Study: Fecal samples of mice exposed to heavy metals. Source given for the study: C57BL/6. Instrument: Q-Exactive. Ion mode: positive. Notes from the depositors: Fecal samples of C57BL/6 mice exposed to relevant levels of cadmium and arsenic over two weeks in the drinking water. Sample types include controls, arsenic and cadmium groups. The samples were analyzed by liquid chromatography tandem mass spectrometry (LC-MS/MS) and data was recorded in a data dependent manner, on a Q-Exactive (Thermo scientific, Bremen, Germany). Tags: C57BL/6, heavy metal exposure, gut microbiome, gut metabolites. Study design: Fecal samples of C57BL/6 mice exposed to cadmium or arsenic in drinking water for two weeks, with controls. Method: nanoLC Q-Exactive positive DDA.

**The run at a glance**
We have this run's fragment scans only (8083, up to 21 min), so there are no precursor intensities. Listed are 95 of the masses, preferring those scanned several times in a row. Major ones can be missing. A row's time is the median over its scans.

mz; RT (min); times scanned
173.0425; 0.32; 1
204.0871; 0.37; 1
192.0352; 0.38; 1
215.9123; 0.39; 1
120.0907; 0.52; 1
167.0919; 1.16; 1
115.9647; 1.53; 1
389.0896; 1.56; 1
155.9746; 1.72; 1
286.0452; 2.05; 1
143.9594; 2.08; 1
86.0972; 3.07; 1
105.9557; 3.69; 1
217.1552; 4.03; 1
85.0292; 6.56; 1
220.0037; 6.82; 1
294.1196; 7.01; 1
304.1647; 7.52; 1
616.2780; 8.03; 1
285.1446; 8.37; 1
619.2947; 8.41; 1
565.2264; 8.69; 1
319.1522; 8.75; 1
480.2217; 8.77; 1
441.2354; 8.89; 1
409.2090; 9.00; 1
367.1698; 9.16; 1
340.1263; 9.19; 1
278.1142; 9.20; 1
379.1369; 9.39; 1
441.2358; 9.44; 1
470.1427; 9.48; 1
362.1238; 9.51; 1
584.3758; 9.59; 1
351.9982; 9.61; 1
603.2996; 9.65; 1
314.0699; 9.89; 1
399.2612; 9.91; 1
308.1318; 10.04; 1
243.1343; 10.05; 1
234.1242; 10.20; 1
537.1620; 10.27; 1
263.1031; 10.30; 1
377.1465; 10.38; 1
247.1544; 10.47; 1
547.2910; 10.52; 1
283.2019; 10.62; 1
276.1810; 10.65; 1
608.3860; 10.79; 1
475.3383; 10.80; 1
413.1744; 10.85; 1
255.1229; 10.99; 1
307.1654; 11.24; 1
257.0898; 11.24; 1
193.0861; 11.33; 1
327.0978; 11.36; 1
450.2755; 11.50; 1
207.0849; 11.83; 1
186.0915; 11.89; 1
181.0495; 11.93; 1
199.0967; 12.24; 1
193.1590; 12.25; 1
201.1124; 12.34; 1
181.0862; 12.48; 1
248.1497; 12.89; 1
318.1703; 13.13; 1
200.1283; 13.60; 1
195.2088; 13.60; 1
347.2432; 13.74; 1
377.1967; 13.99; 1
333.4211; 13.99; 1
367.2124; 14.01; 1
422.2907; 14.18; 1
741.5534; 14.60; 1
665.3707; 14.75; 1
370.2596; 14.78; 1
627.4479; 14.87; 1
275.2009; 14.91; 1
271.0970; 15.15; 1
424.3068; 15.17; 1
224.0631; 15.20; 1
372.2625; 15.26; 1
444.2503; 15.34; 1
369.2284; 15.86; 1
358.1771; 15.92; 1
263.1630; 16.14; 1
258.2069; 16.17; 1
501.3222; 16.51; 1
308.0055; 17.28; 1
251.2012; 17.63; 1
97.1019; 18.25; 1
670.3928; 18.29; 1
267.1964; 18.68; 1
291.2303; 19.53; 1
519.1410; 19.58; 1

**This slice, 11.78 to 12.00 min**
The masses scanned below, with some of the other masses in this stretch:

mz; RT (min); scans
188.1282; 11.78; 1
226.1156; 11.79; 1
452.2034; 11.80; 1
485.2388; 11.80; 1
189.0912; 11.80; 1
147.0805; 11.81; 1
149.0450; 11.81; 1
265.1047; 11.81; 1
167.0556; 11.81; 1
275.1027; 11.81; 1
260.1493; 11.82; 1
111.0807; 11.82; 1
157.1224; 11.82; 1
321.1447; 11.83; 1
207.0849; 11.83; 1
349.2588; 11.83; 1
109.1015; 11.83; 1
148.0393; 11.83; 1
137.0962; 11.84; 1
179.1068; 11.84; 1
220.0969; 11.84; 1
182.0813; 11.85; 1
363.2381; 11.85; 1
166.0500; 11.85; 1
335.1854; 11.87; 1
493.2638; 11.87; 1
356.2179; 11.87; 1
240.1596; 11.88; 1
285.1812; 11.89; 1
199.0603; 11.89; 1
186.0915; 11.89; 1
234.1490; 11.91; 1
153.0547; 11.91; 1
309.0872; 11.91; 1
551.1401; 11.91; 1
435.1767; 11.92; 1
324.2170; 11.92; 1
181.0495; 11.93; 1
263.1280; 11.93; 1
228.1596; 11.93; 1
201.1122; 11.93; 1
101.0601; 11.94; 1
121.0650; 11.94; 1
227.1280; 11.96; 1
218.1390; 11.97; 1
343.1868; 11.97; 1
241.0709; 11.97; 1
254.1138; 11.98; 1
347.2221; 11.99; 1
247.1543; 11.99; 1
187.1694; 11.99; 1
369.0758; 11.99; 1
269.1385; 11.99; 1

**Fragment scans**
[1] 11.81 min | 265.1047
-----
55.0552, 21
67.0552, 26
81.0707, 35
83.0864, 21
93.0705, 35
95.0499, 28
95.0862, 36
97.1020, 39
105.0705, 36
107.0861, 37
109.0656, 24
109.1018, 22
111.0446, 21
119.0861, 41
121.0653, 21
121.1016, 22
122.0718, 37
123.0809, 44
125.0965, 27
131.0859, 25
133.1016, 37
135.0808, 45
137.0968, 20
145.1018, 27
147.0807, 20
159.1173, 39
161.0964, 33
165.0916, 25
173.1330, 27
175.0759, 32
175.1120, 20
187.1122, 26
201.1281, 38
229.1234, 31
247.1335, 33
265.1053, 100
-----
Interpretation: The ion is C12H18NaO5+. This ion alone may not settle the call.

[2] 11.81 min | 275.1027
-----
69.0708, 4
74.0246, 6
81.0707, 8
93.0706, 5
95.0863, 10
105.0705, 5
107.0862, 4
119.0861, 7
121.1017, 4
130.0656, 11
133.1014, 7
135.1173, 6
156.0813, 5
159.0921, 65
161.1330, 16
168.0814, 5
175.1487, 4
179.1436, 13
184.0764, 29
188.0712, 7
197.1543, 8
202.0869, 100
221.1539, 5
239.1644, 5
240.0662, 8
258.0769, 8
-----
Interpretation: Assigned product ions: 202.0869 C12H12NO2+, 184.0764 C12H10NO+, 159.0921 C10H11N2+, 130.0656 C9H8N+. Formula only (level 4): C14H14N2O4, [M+H]+.

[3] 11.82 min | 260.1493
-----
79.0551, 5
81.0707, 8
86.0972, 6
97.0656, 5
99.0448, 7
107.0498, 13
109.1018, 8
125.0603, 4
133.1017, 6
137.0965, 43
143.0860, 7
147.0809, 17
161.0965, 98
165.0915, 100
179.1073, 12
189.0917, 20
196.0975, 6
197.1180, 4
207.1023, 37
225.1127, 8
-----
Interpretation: Fragments: 207.1023 C12H15O3+, 165.0915 C10H13O2+, 161.0965 C11H13O+, 137.0965 C9H13O+. Likely formula C12H18O5 ([M+NH4]+, ion C12H22NO5+).

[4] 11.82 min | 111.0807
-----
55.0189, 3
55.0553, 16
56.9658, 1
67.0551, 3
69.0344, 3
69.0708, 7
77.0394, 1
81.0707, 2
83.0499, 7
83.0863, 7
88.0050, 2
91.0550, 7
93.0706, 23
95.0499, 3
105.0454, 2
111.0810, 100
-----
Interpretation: Assigned ions: 93.0706 C7H9+, 83.0863 C6H11+, 83.0499 C5H7O+, 69.0708 C5H9+, 55.0553 C4H7+, 55.0189 C3H3O+. The ion is C7H11O+.

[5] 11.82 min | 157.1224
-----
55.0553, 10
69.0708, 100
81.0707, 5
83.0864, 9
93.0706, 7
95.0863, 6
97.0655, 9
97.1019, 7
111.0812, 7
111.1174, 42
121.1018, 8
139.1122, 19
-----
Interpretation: Assigned product ions: 139.1122 C9H15O+, 111.1174 C8H15+, 69.0708 C5H9+. Likely formula C9H16O2 ([M+H]+, ion C9H17O2+).
Chance of each structure for C9H16O2 [M+H]+:
  5% Delta-nonalactone, CCCCC1CCCC(=O)O1
  4% 5-butan-2-yl-3-methyloxolan-2-one, CCC(C)C1CC(C)C(=O)O1
  4% 3-methyl-6-propyloxan-2-one, CCCC1CCC(C)C(=O)O1
  4% 7-ethyl-3-methyloxepan-2-one, CCC1CCCC(C)C(=O)O1
  83% none of these

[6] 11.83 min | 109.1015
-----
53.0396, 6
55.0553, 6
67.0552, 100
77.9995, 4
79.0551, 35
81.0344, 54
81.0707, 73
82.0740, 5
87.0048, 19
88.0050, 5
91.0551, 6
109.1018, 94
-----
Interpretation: Fragments: 81.0707 C6H9+, 79.0551 C6H7+, 67.0552 C5H7+, 55.0553 C4H7+. The ion is C8H13+.

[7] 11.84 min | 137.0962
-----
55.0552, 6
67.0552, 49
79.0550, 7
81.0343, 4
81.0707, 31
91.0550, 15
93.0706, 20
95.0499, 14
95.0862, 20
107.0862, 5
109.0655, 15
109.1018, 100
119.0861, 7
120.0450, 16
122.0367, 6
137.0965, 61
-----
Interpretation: Assigned product ions: 109.1018 C8H13+, 67.0552 C5H7+. The ion is C9H13O+.

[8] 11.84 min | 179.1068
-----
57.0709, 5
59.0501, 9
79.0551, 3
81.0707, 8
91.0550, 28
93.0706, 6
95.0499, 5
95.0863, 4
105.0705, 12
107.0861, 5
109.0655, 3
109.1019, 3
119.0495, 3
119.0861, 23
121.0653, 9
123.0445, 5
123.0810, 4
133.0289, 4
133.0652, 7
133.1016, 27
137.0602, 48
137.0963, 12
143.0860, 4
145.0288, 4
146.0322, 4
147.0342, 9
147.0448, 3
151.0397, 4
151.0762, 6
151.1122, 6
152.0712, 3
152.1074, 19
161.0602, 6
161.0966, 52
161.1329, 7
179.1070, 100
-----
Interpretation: Fragments: 161.0966 C11H13O+, 137.0602 C8H9O2+. The ion is C11H15O2+.

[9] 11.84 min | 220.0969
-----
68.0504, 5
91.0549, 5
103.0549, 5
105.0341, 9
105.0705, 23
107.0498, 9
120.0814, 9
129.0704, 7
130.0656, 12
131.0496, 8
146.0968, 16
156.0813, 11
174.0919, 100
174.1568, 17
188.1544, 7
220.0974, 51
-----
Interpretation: Assigned product ions: 174.0919 C11H12NO+, 146.0968 C10H12N+, 130.0656 C9H8N+, 105.0705 C8H9+. The ion is C12H14NO3+. Class: Carboxylic acids and derivatives.

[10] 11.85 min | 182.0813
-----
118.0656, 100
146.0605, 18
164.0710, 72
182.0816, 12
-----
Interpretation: Assigned ions: 164.0710 C9H10NO2+, 146.0605 C9H8NO+, 118.0656 C8H8N+. Likely formula C9H11NO3 ([M+H]+, ion C9H12NO3+).
Chance of each structure for C9H11NO3 [M+H]+:
  13% Threo-3-Phenylserine, NC(C(=O)O)C(O)c1ccccc1
  87% none of these

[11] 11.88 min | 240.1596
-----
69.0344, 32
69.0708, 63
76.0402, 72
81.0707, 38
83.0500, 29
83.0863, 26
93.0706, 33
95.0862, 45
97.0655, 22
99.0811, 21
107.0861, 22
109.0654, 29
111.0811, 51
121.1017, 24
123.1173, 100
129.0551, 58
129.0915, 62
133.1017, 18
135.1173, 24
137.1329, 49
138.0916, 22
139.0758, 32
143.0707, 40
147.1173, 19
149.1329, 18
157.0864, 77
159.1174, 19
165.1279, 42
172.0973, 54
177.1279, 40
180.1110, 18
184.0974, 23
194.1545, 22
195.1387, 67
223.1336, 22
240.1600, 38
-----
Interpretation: Assigned product ions: 157.0864 C8H13O3+, 123.1173 C9H15+. Ion formula probably C13H22NO3+. Class: Carboxylic acids and derivatives.

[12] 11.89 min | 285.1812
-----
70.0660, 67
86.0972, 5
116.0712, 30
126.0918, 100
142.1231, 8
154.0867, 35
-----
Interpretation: Likely formula C14H24N2O4 ([M+H]+, ion C14H25N2O4+). Class: Carboxylic acids and derivatives.
Chance of each structure for C14H24N2O4 [M+H]+:
  9% CCC(=O)NC(C(=O)N1CCCC1C(=O)O)C(C)CC (in silico)
  4% CCC(=O)NC(CC(C)C)C(=O)N1CCCC1C(=O)O (in silico)
  87% none of these

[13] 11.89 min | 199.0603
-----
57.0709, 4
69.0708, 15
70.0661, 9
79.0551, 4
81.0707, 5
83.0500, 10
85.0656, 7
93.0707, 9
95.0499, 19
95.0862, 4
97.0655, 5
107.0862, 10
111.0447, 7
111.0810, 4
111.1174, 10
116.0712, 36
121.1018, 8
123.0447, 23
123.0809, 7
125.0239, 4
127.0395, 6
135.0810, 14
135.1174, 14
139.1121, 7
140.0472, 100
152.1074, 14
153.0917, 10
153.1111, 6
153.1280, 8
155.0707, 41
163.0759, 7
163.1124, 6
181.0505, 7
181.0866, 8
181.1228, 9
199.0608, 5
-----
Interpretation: Assigned ions: 155.0707 C8H11O3+, 123.0447 C7H7O2+. Likely formula C9H10O5 ([M+H]+, ion C9H11O5+). Class: Benzene and substituted derivatives.

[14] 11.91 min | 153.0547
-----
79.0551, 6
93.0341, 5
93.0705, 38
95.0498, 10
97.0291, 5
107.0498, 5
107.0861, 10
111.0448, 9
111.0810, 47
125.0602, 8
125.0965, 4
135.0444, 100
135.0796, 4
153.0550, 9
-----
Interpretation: Fragment formulas: 135.0444 C8H7O2+, 125.0602 C7H9O2+, 111.0448 C6H7O2+, 95.0498 C6H7O+. The ion is C8H9O3+.

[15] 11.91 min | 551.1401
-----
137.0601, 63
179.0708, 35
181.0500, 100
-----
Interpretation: Fragment formulas: 181.0500 C9H9O4+, 179.0708 C10H11O3+, 137.0601 C8H9O2+. The ion is C25H27O14+.

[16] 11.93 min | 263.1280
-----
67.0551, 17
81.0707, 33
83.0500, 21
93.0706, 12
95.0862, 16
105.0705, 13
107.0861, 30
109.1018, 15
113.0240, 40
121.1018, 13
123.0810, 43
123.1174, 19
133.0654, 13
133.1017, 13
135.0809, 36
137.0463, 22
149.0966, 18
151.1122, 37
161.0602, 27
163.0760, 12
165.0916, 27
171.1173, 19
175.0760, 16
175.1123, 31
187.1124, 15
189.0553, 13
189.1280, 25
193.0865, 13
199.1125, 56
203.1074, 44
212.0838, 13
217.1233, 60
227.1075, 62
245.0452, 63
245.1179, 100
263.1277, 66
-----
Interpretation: Peaks explained: 245.1179 C15H17O3+, 227.1075 C15H15O2+. The ion is C15H19O4+.

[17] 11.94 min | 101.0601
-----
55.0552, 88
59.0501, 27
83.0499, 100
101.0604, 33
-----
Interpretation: Fragments: 83.0499 C5H7O+, 59.0501 C3H7O+, 55.0552 C4H7+. Level 3: related to the [M+H]+ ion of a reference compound, Cc1cc(O)c(C)o1, with -C (-12.0000 Da). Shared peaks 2, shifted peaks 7. Ion C5H9O2+, neutral C5H8O2. The scaffold is a hypothesis.

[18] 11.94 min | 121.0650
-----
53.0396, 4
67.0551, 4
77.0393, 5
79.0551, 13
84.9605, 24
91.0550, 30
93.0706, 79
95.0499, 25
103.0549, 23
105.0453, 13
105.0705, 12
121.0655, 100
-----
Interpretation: Assigned ions: 95.0499 C6H7O+, 93.0706 C7H9+, 91.0550 C7H7+. The ion is C8H9O+.

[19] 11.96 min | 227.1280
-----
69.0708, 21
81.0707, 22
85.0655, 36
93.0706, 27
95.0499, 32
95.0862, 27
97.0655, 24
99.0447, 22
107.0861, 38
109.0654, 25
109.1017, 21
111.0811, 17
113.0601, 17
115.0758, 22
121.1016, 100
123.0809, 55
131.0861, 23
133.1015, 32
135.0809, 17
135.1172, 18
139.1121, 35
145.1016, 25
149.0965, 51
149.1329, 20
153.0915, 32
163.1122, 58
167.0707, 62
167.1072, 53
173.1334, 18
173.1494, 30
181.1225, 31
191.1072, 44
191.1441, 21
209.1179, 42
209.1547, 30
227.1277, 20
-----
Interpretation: Assigned product ions: 167.0707 C9H11O3+, 163.1122 C11H15O+, 121.1016 C9H13+. Likely formula C12H18O4 ([M+H]+, ion C12H19O4+).

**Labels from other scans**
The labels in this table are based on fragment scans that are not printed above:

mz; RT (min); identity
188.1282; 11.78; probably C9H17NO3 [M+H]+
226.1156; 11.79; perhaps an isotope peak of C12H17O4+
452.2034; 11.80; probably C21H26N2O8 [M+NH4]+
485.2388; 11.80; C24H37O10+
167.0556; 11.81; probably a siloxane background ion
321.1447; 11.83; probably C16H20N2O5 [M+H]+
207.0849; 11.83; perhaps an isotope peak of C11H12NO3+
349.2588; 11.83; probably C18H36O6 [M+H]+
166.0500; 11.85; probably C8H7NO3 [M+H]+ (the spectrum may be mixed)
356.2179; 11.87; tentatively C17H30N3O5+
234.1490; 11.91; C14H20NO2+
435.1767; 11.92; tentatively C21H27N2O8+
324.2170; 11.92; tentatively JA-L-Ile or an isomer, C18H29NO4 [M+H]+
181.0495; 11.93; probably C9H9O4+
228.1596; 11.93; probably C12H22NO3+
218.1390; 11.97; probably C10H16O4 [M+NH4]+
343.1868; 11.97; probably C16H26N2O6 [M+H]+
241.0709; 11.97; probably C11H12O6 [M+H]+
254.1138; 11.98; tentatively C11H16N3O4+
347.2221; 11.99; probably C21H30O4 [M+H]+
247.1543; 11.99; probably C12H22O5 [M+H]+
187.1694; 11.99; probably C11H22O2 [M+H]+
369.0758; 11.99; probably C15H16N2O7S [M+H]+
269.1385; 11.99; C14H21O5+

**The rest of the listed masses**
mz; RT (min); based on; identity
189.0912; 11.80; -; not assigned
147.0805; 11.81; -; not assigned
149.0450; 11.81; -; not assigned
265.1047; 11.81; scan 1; probably C12H18NaO5+
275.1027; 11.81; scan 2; probably C14H14N2O4 [M+H]+
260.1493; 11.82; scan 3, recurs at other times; probably C12H18O5 [M+NH4]+ (perhaps background, or a peak's tail)
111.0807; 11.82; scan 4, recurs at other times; C7H11O+ (perhaps background, or a peak's tail)
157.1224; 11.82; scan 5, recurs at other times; probably C9H16O2 [M+H]+ (perhaps background, or a peak's tail)
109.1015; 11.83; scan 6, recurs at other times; C8H13+ (perhaps background, or a peak's tail)
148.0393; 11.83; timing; probably [M+H-H2O]+ of the molecule that gives 166.0500 (C8H7NO3)
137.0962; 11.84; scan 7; C9H13O+
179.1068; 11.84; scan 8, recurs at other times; C11H15O2+ (perhaps background, or a peak's tail)
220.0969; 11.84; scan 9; C12H14NO3+
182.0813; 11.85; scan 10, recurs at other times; probably C9H11NO3 [M+H]+ (perhaps background, or a peak's tail)
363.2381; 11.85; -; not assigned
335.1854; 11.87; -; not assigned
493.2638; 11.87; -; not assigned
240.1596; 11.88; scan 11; tentatively C13H22NO3+
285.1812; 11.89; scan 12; probably C14H24N2O4 [M+H]+
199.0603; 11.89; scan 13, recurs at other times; probably C9H10O5 [M+H]+ (perhaps background, or a peak's tail)
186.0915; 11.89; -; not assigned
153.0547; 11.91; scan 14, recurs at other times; C8H9O3+ (perhaps background, or a peak's tail)
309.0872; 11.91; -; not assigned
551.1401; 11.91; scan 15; C25H27O14+
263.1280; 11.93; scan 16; C15H19O4+
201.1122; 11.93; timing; probably [M+H]+ of the molecule that gives 218.1390 (C10H16O4)
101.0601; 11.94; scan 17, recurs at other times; probably C5H8O2 [M+H]+ (perhaps background, or a peak's tail)
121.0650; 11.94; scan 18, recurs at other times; C8H9O+ (perhaps background, or a peak's tail)
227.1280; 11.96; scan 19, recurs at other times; probably C12H18O4 [M+H]+ (perhaps background, or a peak's tail)

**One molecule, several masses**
- At 11.85 min, 2 masses probably come from one molecule, C8H7NO3: 166.0500 [M+H]+ and 148.0393 [M+H-H2O]+.
- At 11.97 min, 2 masses probably come from one molecule, C10H16O4: 218.1390 [M+NH4]+ and 201.1122 [M+H]+.